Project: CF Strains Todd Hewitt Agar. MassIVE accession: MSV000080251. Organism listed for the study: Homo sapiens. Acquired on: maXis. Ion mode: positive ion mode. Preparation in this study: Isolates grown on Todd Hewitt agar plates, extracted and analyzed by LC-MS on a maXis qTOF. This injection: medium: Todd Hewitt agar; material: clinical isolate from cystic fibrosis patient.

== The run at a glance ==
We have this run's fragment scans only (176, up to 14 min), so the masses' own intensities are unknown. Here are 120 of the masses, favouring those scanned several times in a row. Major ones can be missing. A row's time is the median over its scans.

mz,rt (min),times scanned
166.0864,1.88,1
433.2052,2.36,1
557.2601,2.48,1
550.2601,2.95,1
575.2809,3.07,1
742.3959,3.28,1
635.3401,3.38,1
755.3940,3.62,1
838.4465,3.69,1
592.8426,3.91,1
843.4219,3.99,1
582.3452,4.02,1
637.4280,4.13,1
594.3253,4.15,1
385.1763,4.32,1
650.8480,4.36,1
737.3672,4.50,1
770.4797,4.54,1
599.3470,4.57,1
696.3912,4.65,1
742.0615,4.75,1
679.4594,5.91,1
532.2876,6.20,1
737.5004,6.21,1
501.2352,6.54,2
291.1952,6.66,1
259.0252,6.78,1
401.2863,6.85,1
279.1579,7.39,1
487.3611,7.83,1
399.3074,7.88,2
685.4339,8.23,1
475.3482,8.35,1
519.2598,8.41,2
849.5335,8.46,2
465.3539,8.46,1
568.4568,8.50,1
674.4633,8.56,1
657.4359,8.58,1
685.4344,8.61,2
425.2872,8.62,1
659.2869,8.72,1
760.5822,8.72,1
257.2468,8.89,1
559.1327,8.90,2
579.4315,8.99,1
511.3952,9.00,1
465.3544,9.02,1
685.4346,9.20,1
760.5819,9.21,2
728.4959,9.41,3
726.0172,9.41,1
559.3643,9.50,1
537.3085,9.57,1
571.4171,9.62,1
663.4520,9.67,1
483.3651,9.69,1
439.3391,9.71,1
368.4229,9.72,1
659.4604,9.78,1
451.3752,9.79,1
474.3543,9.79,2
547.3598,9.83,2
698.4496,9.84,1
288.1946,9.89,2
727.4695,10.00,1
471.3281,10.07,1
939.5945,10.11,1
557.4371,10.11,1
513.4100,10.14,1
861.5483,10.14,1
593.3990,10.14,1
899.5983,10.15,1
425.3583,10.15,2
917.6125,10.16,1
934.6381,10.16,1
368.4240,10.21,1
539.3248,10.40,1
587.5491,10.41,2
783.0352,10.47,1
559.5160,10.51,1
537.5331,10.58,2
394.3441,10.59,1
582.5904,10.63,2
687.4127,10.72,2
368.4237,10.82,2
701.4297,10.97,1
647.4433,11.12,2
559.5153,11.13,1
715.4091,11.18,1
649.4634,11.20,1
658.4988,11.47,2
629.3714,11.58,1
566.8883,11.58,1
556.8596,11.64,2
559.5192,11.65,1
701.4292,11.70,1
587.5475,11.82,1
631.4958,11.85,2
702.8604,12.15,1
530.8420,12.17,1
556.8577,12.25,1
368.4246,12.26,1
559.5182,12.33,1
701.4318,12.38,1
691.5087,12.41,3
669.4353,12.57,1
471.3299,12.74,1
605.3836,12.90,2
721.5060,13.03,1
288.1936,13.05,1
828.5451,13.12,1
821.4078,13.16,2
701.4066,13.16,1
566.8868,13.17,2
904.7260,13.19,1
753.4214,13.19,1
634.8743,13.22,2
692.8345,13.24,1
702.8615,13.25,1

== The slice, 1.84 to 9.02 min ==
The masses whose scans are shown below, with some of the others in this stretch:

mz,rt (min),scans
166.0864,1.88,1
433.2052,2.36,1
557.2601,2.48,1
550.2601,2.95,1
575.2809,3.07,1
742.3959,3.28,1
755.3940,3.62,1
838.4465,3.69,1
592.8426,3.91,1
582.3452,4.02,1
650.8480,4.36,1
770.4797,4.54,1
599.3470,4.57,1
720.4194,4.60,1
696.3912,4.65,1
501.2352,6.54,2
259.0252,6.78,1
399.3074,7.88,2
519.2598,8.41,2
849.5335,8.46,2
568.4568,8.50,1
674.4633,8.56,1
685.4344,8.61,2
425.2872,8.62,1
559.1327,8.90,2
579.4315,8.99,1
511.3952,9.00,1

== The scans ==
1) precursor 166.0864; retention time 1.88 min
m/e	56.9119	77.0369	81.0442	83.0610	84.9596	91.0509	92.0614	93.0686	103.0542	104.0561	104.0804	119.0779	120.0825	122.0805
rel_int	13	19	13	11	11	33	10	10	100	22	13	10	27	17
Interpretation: Small ions: 104.0804 C3H10N3O+, 103.0542 C8H7+.

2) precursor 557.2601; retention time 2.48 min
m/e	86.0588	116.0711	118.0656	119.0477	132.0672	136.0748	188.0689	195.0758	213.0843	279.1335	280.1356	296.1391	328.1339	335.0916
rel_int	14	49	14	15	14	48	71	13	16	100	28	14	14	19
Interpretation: Possibly a dimer of the ion at 279.1335. Small ions: 118.0656 C8H8N+, 116.0711 C5H10NO2+, 86.0588 C4H8NO+.

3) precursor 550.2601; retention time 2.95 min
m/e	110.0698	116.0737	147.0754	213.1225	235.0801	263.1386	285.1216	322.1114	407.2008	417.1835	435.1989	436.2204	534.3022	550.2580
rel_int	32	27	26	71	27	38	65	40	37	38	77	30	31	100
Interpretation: Small ions: 147.0754 C5H11N2O3+.

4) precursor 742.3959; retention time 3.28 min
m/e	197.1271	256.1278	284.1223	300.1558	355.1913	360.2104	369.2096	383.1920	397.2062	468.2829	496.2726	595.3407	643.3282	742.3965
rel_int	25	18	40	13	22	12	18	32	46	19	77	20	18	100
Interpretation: Tentatively CCC(C)C(NC(=O)C(CCC(=O)O)NC(=O)CNC(=O)C1CCCN1C(=O)C(N)C(C)C)C(=O)NC(C(=O)NC(CCC(=O)O)C(=O)O)C(C)C or a related isomer (C33H55N7O12, [M+H]+). Confidence 0.56.
Fragment ions:
  742.3965 C33H56N7O12+ (precursor)
  643.3282 C28H47N6O11+ (C5H9NO lost)
  197.1271 C10H17N2O2+

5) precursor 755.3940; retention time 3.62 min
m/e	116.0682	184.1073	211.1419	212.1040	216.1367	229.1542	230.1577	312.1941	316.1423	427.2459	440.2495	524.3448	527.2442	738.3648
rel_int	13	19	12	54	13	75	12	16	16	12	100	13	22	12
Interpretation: Losses from the precursor: NH3 to 738.3648.

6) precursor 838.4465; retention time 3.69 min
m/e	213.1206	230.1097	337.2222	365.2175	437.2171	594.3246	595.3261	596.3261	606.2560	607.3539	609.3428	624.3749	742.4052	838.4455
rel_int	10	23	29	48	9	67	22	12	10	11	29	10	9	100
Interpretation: Ion C41H60N9O10+, likely [M+H]+ of C41H59N9O10; structure open. Confidence 0.88. Likely class: Peptidomimetics. A better scan would help confirm this.
Ranked candidates for C41H59N9O10 [M+H]+:
  CCC(C)C(NC(=O)C1CCCN1C(=O)CNC(=O)C1CCCN1C(=O)C(Cc1ccccc1)NC(=O)C1CCCN1)C(=O)N1CCCC1C(=O)NC(CC(N)=O)C(=O)O 42%
  CC(C)CC(NC(=O)C1CCCN1C(=O)CNC(=O)C1CCCN1C(=O)C(Cc1ccccc1)NC(=O)C1CCCN1)C(=O)N1CCCC1C(=O)NC(CC(N)=O)C(=O)O (in silico) 4%
  something else 54%

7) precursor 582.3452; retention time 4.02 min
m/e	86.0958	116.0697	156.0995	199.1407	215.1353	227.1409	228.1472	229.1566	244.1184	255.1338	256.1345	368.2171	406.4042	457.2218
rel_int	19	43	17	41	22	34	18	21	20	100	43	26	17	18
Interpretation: Small ions: 116.0697 C5H10NO2+, 86.0958 C5H12N+. Possible markers: 86.0958 (leucine or isoleucine immonium).

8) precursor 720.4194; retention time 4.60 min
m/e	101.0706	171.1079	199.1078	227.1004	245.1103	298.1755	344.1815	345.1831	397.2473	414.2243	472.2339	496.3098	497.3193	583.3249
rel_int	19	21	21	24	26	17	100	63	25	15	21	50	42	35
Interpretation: Small ions: 101.0706 C4H9N2O+.

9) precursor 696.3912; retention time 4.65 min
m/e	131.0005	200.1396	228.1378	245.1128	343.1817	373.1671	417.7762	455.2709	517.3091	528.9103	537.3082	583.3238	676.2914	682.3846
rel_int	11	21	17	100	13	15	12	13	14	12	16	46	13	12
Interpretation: No annotation.

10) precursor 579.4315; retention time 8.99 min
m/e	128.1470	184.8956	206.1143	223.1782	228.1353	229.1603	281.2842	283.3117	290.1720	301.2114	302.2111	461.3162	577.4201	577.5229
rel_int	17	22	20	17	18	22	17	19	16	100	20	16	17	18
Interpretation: Tentative composition C31H60N2NaO6+. Another ion of the same compound would help confirm this. Confidence 0.71.
Fragment ions:
  302.2111 C19H28NO2+
  283.3117 C18H39N2+
  281.2842 C19H37O+
  206.1143 C10H17NNaO2+

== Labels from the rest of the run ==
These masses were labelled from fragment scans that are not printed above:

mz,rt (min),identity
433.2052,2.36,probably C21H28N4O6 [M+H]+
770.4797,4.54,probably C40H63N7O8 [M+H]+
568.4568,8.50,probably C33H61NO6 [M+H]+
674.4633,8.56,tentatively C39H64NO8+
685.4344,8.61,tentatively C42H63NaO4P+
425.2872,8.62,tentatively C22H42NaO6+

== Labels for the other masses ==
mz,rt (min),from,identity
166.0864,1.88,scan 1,unknown
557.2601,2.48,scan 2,unknown
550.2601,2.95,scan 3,unknown
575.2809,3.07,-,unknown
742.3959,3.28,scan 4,"tentatively CCC(C)C(NC(=O)C(CCC(=O)O)NC(=O)CNC(=O)C1CCCN1C(=O)C(N)C(C)C)C(=O)NC(C(=O)NC(CCC(=O)O)C(=O)O)C(C)C or an isomer, C33H55N7O12 [M+H]+"
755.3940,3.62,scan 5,unknown
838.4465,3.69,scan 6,probably C41H59N9O10 [M+H]+
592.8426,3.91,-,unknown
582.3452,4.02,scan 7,unknown
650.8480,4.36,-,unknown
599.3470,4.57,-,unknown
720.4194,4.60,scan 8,unknown
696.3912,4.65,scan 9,unknown
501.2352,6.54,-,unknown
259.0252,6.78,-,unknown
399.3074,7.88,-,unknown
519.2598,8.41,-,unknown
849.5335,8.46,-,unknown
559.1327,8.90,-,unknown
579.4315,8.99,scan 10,tentatively C31H60N2NaO6+
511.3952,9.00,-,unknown